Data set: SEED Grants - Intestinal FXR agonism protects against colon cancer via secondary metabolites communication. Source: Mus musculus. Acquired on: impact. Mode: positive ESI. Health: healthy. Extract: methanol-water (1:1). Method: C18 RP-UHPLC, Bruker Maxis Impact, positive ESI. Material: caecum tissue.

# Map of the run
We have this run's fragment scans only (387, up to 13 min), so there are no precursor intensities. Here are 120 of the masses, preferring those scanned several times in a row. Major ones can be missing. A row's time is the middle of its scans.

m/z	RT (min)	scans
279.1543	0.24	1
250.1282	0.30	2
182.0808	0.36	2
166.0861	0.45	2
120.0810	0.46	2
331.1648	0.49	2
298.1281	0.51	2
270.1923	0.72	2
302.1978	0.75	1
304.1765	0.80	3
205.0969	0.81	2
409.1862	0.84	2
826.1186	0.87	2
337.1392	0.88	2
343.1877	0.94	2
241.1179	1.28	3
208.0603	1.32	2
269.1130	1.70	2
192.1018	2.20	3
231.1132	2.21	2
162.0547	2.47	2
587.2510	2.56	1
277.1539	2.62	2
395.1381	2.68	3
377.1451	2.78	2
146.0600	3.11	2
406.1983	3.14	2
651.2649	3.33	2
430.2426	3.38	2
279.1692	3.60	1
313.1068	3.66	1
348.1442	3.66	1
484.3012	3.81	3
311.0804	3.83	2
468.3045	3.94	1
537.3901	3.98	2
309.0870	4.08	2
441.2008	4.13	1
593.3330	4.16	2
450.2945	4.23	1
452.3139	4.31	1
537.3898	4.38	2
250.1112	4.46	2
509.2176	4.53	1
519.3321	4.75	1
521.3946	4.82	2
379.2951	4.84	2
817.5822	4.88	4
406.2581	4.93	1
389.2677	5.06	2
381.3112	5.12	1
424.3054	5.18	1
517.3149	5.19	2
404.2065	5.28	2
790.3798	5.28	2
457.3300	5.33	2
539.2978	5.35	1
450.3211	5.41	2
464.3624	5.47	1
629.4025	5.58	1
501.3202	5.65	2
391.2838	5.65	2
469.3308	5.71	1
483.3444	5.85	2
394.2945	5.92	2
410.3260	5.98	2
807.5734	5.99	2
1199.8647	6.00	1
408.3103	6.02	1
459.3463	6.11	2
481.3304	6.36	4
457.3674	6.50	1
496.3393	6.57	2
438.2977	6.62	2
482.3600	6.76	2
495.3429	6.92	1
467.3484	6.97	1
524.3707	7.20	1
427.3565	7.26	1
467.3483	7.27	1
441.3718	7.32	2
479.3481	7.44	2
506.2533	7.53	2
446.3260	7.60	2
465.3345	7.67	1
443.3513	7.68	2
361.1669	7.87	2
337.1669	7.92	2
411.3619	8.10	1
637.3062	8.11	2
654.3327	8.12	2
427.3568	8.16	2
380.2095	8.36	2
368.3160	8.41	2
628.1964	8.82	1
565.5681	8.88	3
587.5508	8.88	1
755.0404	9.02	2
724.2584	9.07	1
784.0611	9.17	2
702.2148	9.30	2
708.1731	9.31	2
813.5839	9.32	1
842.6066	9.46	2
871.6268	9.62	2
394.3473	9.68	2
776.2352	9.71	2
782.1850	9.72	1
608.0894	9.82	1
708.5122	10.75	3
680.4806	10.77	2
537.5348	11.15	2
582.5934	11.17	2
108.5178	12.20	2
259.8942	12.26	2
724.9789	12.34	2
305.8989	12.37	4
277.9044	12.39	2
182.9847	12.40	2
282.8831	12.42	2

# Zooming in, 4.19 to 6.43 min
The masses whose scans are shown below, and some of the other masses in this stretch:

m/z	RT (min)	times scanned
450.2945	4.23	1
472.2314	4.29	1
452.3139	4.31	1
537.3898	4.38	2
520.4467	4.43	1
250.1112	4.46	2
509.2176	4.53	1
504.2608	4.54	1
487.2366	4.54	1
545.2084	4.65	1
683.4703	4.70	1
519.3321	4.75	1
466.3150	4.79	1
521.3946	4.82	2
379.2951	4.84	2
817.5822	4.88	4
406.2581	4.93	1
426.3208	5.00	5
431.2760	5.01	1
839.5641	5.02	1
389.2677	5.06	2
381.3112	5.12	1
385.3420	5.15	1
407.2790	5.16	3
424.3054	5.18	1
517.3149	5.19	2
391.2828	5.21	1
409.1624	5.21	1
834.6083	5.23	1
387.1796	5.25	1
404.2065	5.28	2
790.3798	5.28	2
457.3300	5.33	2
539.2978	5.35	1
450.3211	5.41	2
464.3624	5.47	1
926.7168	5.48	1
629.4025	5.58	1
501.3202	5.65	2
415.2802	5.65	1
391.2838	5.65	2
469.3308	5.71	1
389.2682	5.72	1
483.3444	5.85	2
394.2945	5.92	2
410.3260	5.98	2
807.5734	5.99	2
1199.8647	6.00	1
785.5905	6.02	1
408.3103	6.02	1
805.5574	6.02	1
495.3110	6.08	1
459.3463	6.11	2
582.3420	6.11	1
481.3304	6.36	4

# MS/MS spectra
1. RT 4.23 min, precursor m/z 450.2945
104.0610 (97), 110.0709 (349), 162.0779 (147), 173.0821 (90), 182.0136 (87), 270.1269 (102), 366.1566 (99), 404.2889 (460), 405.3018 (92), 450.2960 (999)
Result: Ion formula C24H40N3O5+; adduct and structure open. This scan alone may not settle the call.

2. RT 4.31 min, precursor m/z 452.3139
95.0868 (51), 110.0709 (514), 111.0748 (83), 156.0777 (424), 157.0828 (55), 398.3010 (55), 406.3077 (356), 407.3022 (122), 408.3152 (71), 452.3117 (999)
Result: Losses from the precursor: CH2O2 to 406.3077. Low-mass fragments fit 110.0709 C5H8N3+. Often a marker: 110.0709 (histidine immonium); isomers are possible. No formula scored well. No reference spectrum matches.

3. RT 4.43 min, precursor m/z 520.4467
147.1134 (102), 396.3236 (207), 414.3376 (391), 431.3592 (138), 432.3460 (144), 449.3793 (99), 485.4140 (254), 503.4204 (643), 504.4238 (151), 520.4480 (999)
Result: Ion C31H58N3O3+, likely [M+H]+ of C31H57N3O3; structure open.

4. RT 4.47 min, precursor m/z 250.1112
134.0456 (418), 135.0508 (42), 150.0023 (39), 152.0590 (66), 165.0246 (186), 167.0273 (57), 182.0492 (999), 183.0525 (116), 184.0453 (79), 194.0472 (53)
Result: Ion formula probably C11H16N5S+. This scan alone may not settle the call. (p = 0.70).
Possible structures for C11H15N5S [M+H]+ (probability):
  N-(3-methylbut-2-enyl)-2-methylsulfanyl-7H-purin-6-amine, CSc1nc(NCC=C(C)C)c2[nH]cnc2n1 26%
  other 74%
Peak formulas, by exact mass:
  134.0456 = C5H4N5+
  182.0492 = C6H8N5S+ (C5H8 lost)

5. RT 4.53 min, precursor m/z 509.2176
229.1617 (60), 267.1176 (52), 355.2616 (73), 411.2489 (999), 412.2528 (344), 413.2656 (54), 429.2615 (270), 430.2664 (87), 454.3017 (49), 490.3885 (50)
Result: Ion C24H38NaO8S+, likely [M+Na]+ of C24H38O8S; structure open. (p = 0.81). Class: Steroids and steroid derivatives.
Possible structures for C24H38O8S [M+Na]+ (probability):
  CC(CCC(=O)O)C1CCC2C3C(O)CC4CC(OS(=O)(=O)O)CCC4(C)C3CC(=O)C12C (in silico) 6%
  CC(CCC(=O)O)C1CCC2C3C(=O)CC4CC(OS(=O)(=O)O)CCC4(C)C3CC(O)C12C (in silico) 4%
  other 90%
Peak formulas, by exact mass:
  229.1617 = C13H25OS+
  355.2616 = C22H36NaO2+
  411.2489 = C24H36NaO4+ (H2O4S lost)
  413.2656 = C24H38NaO4+ (O4S lost)
  429.2615 = C24H38NaO5+ (SO3 lost)

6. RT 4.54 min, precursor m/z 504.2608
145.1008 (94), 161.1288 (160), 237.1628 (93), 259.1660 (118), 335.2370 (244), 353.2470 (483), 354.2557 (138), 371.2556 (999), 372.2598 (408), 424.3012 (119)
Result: Appears at about the same time as scan 5, and the two masses fit one molecule, C24H38O8S, as [M+Na]+ there and [M+NH4]+ here. So this ion is probably C24H42NO8S+.

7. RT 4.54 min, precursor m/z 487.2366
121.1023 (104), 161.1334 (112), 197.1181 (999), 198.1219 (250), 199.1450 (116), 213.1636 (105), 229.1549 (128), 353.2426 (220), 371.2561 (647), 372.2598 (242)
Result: Comes out with scan 5, and the two masses fit one molecule, C24H38O8S, as [M+Na]+ there and [M+H]+ here. That would make the ion C24H39O8S+.

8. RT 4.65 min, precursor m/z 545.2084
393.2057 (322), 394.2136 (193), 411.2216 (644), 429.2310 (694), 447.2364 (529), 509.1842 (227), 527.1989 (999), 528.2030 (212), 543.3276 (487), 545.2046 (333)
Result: Losses from the precursor: H2O to 527.1989. No formula scored well. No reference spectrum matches.

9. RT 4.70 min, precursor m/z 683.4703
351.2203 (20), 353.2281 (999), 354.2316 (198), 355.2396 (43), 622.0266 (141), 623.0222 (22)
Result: Ion formula probably C36H68NaO10+. (p = 0.52)

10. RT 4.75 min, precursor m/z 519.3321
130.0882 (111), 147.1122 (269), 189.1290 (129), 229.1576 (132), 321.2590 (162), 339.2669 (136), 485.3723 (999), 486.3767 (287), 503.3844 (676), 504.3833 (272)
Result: Ion formula probably C30H47O7+. This scan alone may not settle the call. Much of the strong signal is not assigned to this ion.

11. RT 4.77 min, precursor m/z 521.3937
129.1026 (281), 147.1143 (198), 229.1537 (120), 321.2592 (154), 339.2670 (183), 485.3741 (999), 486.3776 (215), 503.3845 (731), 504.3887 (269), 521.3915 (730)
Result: Losses from the precursor: H2O to 503.3845, 2 H2O to 485.3741. Low-mass fragments fit 129.1026 C6H13N2O+. No formula scored well. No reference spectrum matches.

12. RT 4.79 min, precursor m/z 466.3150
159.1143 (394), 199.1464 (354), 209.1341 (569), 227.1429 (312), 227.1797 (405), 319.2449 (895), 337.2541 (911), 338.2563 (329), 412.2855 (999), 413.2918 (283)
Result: [M+H]+ of C26H43NO6, probably glycocholic acid, CC(CCC(=O)NCC(=O)O)C1CCC2C3C(O)CC4CC(O)CCC4(C)C3CC(O)C12C.

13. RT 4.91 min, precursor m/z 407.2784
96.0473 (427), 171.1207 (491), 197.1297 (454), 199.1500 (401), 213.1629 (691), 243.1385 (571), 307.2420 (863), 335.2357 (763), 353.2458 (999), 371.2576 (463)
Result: Ion formula C24H39O5+; adduct and structure open. This scan alone may not settle the call.

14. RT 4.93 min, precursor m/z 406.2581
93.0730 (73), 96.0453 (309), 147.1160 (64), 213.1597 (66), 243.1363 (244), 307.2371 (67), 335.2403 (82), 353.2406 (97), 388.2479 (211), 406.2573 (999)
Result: Ion formula probably C23H36NO5+.

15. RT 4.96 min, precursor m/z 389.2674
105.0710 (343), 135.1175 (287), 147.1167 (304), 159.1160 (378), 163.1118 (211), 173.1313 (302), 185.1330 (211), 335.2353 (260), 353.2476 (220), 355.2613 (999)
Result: Ion formula C24H37O4+; adduct and structure open.

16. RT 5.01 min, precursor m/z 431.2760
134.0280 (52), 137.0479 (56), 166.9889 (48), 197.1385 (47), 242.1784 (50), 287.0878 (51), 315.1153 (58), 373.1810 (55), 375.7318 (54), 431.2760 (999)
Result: Ion formula probably C24H40NaO5+. This scan alone may not settle the call.

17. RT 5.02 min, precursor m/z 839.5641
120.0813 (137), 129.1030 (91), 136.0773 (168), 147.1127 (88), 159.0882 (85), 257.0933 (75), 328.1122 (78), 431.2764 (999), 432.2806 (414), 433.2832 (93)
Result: Low-mass fragments fit 147.1127 C6H15N2O2+, 129.1030 C6H13N2O+, 120.0813 C8H10N+. No formula scored well. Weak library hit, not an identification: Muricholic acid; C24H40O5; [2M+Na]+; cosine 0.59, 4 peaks.

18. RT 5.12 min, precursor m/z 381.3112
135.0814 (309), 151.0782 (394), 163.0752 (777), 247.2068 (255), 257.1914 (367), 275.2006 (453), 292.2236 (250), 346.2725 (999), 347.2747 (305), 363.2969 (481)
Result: Ion formula C22H41N2O3+; adduct and structure open. This scan alone may not settle the call. (p = 0.91).
Peak formulas, by exact mass:
  135.0814 = C9H11O+
  163.0752 = C10H11O2+
  247.2068 = C17H27O+
  346.2725 = C22H36NO2+ (H2O + NH3 lost)

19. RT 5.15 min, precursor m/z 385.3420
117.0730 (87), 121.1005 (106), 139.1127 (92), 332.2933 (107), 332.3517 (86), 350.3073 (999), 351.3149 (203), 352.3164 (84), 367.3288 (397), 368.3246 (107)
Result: Ion formula probably C22H45N2O3+.

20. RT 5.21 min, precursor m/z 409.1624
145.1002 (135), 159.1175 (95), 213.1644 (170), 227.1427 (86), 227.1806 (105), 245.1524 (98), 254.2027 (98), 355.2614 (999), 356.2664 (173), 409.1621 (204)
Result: Ion formula probably C22H26NaO6+. This scan alone may not settle the call. Much of the strong signal is not assigned to this ion.

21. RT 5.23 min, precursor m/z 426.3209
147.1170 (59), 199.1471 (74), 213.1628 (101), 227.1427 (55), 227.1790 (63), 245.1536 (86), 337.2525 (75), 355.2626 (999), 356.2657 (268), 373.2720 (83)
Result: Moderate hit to cholic acid, CC(CCC(=O)O)C1CCC2C3C(O)CC4CC(O)CCC4(C)C3CC(O)C12C; C24H40O5 as [M+NH4]+. The formula is firmer than the structure.
Peak formulas, by exact mass:
  147.1170 = C11H15+
  213.1628 = C16H21+
  227.1427 = C16H19O+
  227.1790 = C17H23+
  337.2525 = C24H33O+
  355.2626 = C24H35O2+
  373.2720 = C24H37O3+ (2 H2O + NH3 lost)

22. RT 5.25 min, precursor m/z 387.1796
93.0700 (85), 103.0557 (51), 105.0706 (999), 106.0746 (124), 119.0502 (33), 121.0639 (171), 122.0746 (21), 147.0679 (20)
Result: Tentatively Cc1ccc(C2OC3COC(c4ccc(C)cc4)OC3C(C(O)CO)O2)cc1 (C22H26O6, [M+H]+). This scan alone may not settle the call. (p = 0.64).
Possible structures for C22H26O6 [M+H]+ (probability):
  Cc1ccc(C2OC3COC(c4ccc(C)cc4)OC3C(C(O)CO)O2)cc1 64%
  Cc1ccccc1C1OC2COC(c3ccccc3C)OC2C(C(O)CO)O1 3%
  Cc1ccc(C2OC3COC(c4ccccc4C)OC3C(C(O)CO)O2)cc1 3%
  other 30%
Peak formulas, by exact mass:
  93.0700 = C7H9+
  105.0706 = C8H9+
  121.0639 = C8H9O+

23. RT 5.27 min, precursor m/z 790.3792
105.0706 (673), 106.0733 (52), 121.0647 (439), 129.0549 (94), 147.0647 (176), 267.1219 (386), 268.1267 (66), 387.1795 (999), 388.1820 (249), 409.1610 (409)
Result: Elutes with scan 22, and the two masses fit one molecule, C22H26O6, as [M+H]+ there and [2M+NH4]+ here. So this ion is probably C44H56NO12+.
Peak formulas, by exact mass:
  105.0706 = C8H9+
  121.0647 = C8H9O+
  129.0549 = C6H9O3+
  147.0647 = C6H11O4+
  267.1219 = C14H19O5+
  387.1795 = C22H27O6+

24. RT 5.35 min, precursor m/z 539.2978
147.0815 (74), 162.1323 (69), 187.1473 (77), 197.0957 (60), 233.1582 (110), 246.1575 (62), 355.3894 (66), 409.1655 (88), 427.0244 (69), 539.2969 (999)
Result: Ion formula probably C30H44NaO7+. Another ion of the same compound would help confirm this.

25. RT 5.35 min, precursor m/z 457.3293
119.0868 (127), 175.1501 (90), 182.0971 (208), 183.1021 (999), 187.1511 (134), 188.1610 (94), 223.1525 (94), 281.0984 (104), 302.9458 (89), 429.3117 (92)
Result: Ion formula C29H45O4+; adduct and structure open. This scan alone may not settle the call. (p = 0.91).
Peak formulas, by exact mass:
  183.1021 = C10H15O3+

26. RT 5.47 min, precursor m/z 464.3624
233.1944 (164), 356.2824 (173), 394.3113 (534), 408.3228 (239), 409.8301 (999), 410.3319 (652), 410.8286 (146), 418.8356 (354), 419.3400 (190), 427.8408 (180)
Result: Losses from the precursor: 3 H2O to 410.3319. No formula scored well. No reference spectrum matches.

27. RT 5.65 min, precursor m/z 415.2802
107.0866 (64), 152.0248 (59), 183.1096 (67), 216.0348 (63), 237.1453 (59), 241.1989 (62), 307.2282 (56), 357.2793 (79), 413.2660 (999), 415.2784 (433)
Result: Ion formula probably C24H40NaO4+.

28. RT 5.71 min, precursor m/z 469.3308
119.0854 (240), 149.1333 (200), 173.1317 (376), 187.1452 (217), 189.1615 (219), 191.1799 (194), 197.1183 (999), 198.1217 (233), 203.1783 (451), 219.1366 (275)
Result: Ion formula C30H45O4+; adduct and structure open. Another ion of the same compound would help confirm this.

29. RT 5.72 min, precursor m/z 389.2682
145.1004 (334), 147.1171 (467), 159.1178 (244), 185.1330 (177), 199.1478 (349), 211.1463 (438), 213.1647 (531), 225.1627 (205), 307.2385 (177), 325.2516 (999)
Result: Tentatively 3,12-Diketocholanic acid, CC(CCC(=O)O)C1CCC2C3CCC4CC(=O)CCC4(C)C3CC(=O)C12C (C24H36O4, [M+H]+). (p = 0.66). Class: Steroids and steroid derivatives.
Possible structures for C24H36O4 [M+H]+ (probability):
  3,12-Diketocholanic acid, CC(CCC(=O)O)C1CCC2C3CCC4CC(=O)CCC4(C)C3CC(=O)C12C 66%
  7,12-Dioxo-5beta-cholan-24-oic acid, CC(CCC(=O)O)C1CCC2C3C(=O)CC4CCCCC4(C)C3CC(=O)C12C 3%
  other 31%
Peak formulas, by exact mass:
  145.1004 = C11H13+
  147.1171 = C11H15+
  159.1178 = C12H15+
  185.1330 = C14H17+
  199.1478 = C15H19+
  213.1647 = C16H21+
  225.1627 = C17H21+
  325.2516 = C23H33O+ (CH2O2 + H2O lost)

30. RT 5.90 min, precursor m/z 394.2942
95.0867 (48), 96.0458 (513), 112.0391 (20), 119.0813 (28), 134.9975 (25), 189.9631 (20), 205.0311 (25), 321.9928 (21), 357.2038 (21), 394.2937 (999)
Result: Ion formula probably C23H40NO4+. This scan alone may not settle the call.

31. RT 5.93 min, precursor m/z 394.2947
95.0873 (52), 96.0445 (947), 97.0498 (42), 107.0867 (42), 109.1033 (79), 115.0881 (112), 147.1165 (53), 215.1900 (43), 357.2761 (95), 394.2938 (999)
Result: Ion formula probably C23H40NO4+. (p = 0.79).
Peak formulas, by exact mass:
  96.0445 = C5H6NO+
  147.1165 = C11H15+
  394.2938 = C23H40NO4+ (precursor)

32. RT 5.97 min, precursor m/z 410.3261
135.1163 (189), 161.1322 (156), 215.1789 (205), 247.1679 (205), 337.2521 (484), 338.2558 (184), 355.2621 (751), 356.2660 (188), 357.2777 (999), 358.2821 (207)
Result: [M+NH4]+ of C24H40O4: Deoxycholic acid, CC(CCC(=O)O)C1CCC2C3CCC4CC(O)CCC4(C)C3CC(O)C12C, or an isomer much like it. Much of the strong signal is not assigned to this ion.

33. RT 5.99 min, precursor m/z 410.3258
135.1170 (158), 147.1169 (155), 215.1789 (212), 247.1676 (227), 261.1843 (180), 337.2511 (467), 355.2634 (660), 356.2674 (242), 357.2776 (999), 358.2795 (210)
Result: [M+NH4]+ of C24H40O4; probably Deoxycholic acid, CC(CCC(=O)O)C1CCC2C3CCC4CC(O)CCC4(C)C3CC(O)C12C or a near isomer.

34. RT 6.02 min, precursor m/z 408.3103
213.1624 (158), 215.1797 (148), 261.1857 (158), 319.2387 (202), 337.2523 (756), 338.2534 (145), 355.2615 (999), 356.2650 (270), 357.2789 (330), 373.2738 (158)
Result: [M+NH4]+ of C24H38O4; a weak lead is 7alpha-hydroxy-3-oxo-5beta-cholan-24-oate, CC(CCC(=O)O)C1CCC2C3C(O)CC4CC(=O)CCC4(C)C3CCC12C or something close to it. (p = 0.66).
Possible structures for C24H38O4 [M+NH4]+ (probability):
  7alpha-hydroxy-3-oxo-5beta-cholan-24-oate, CC(CCC(=O)O)C1CCC2C3C(O)CC4CC(=O)CCC4(C)C3CCC12C 40%
  12alpha-hydroxy-3-oxo-5beta-cholan-24-oate, CC(CCC(=O)O)C1CCC2C3CCC4CC(=O)CCC4(C)C3CC(O)C12C 24%
  3beta-Hydroxy-11-oxo-5beta-cholan-24-oic Acid, CC(CCC(=O)O)C1CCC2C3CCC4CC(O)CCC4(C)C3C(=O)CC12C 6%
  CC(CCC(=O)O)C1CCC2C3CC(=O)C4CC(O)CCC4(C)C3CCC12C 5%
  other 25%
Peak formulas, by exact mass:
  215.1797 = C16H23+
  261.1857 = C17H25O2+
  337.2523 = C24H33O+
  355.2615 = C24H35O2+ (2 H2O + NH3 lost)
  373.2738 = C24H37O3+ (H2O + NH3 lost)

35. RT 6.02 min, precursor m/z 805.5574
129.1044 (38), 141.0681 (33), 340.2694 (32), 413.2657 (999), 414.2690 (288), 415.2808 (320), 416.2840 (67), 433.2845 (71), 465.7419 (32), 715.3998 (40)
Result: Ion formula probably C48H78NaO8+. Another ion of the same compound would help confirm this. (p = 0.73).
Peak formulas, by exact mass:
  413.2657 = C24H38NaO4+
  415.2808 = C24H40NaO4+

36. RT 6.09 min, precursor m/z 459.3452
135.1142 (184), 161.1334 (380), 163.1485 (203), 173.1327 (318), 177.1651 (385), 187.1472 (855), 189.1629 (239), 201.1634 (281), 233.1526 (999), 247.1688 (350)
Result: Ion formula C29H47O4+; adduct and structure open. This scan alone may not settle the call. (p = 0.96).
Peak formulas, by exact mass:
  161.1334 = C12H17+
  163.1485 = C12H19+
  173.1327 = C13H17+
  187.1472 = C14H19+
  189.1629 = C14H21+
  201.1634 = C15H21+
  233.1526 = C15H21O2+
  247.1688 = C16H23O2+

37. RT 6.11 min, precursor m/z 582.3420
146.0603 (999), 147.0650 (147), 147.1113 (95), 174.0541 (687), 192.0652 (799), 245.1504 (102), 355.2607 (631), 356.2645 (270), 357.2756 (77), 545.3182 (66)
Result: Ion C34H48NO7+, likely [M+H]+ of C34H47NO7; structure open. This scan alone may not settle the call. (p = 0.91).
Possible structures for C34H47NO7 [M+H]+ (probability):
  CC(CCC(=O)O)C1CCC2C3C(O)CC4CC(OC(=O)CC5C(=O)Nc6ccccc65)CCC4(C)C3CC(O)C12C (in silico) 15%
  other 85%
Peak formulas, by exact mass:
  146.0603 = C9H8NO+
  174.0541 = C10H8NO2+
  192.0652 = C10H10NO3+

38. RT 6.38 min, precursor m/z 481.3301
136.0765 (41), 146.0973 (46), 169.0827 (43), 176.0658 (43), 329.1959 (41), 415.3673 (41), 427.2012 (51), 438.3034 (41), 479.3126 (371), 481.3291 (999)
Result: Ion formula probably C29H46NaO4+. Another ion of the same compound would help confirm this.

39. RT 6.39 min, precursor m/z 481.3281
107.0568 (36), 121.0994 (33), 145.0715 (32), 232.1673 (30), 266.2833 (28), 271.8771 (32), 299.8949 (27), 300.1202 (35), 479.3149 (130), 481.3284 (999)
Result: Ion formula C29H46NaO4+; adduct and structure open. Another ion of the same compound would help confirm this.

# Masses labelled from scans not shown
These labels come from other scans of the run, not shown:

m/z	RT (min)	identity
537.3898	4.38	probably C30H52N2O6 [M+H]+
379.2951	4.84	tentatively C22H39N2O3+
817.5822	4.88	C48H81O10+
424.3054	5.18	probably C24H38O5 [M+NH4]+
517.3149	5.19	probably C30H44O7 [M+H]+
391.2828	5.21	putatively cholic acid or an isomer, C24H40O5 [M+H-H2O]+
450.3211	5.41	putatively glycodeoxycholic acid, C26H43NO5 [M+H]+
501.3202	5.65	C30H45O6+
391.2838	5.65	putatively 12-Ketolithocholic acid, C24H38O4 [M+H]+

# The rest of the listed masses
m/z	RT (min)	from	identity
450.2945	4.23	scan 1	probably C24H40N3O5+
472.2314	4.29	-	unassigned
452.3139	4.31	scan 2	unassigned
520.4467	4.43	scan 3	probably C31H57N3O3 [M+H]+
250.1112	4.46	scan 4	tentatively C11H16N5S+
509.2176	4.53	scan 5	probably C24H38O8S [M+Na]+
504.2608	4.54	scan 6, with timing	probably [M+NH4]+ of the molecule that gives 509.2176 (C24H38O8S)
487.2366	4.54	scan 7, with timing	probably [M+H]+ of the molecule that gives 509.2176 (C24H38O8S)
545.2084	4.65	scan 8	unassigned
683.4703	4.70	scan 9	tentatively C36H68NaO10+
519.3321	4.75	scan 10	tentatively C30H47O7+ (the spectrum may be mixed)
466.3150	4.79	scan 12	likely glycocholic acid, C26H43NO6 [M+H]+
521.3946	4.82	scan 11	unassigned
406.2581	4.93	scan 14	tentatively C23H36NO5+
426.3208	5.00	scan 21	tentatively cholic acid or an isomer, C24H40O5 [M+NH4]+
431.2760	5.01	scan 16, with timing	probably [M+Na]+ of the molecule that gives 426.3208 (tentatively cholic acid or an isomer)
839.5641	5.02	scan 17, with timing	probably [2M+Na]+ of the molecule that gives 426.3208 (tentatively cholic acid or an isomer)
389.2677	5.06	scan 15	probably C24H37O4+
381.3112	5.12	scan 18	probably C22H41N2O3+
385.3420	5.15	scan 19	tentatively C22H45N2O3+
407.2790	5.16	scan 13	probably C24H39O5+
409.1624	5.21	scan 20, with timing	probably [M+Na]+ of the molecule that gives 387.1796 (C22H26O6)
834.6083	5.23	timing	probably [2M+NH4]+ of the molecule that gives 391.2828 (putatively cholic acid or an isomer)
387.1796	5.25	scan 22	tentatively Cc1ccc(C2OC3COC(c4ccc(C)cc4)OC3C(C(O)CO)O2)cc1, C22H26O6 [M+H]+
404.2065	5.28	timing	probably [M+NH4]+ of the molecule that gives 387.1796 (C22H26O6)
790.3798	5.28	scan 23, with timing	probably [2M+NH4]+ of the molecule that gives 387.1796 (C22H26O6)
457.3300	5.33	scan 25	probably C29H45O4+
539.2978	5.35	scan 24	tentatively C30H44NaO7+
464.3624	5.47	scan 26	unassigned
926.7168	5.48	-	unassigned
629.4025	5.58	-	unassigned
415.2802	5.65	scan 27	tentatively C24H40NaO4+
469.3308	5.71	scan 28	probably C30H45O4+
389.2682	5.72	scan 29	tentatively 3,12-Diketocholanic acid, C24H36O4 [M+H]+
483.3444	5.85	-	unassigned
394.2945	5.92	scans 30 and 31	tentatively C23H40NO4+
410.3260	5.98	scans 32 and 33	likely Deoxycholic acid or an isomer, C24H40O4 [M+NH4]+ (the spectrum may be mixed)
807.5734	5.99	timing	probably [2M+Na]+ of the molecule that gives 410.3260 (likely Deoxycholic acid or an isomer)
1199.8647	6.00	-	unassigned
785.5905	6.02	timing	probably [2M+H]+ of the molecule that gives 410.3260 (likely Deoxycholic acid or an isomer)
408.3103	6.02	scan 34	tentatively 7alpha-hydroxy-3-oxo-5beta-cholan-24-oate or an isomer, C24H38O4 [M+NH4]+
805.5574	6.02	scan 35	tentatively C48H78NaO8+
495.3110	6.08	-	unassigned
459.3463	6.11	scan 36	probably C29H47O4+
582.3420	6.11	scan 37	probably C34H47NO7 [M+H]+
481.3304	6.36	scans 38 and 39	tentatively C29H46NaO4+

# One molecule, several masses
- At 4.53 min, 3 masses probably come from one molecule, C24H38O8S: 509.2176 [M+Na]+, 487.2366 [M+H]+ and 504.2608 [M+NH4]+.
- At 5.00 min, 3 masses probably come from one molecule, tentatively cholic acid or an isomer (C24H40O5): 426.3208 [M+NH4]+, 431.2760 [M+Na]+ and 839.5641 [2M+Na]+.
- At 5.21 min, 2 masses probably come from one molecule, putatively cholic acid or an isomer (C24H40O5): 391.2828 [M+H-H2O]+ and 834.6083 [2M+NH4]+.
- At 5.25 min, 4 masses probably come from one molecule, tentatively Cc1ccc(C2OC3COC(c4ccc(C)cc4)OC3C(C(O)CO)O2)cc1 (C22H26O6): 387.1796 [M+H]+, 409.1624 [M+Na]+, 404.2065 [M+NH4]+ and 790.3798 [2M+NH4]+.
- At 5.98 min, 3 masses probably come from one molecule, likely Deoxycholic acid or an isomer (C24H40O4): 410.3260 [M+NH4]+, 785.5905 [2M+H]+ and 807.5734 [2M+Na]+.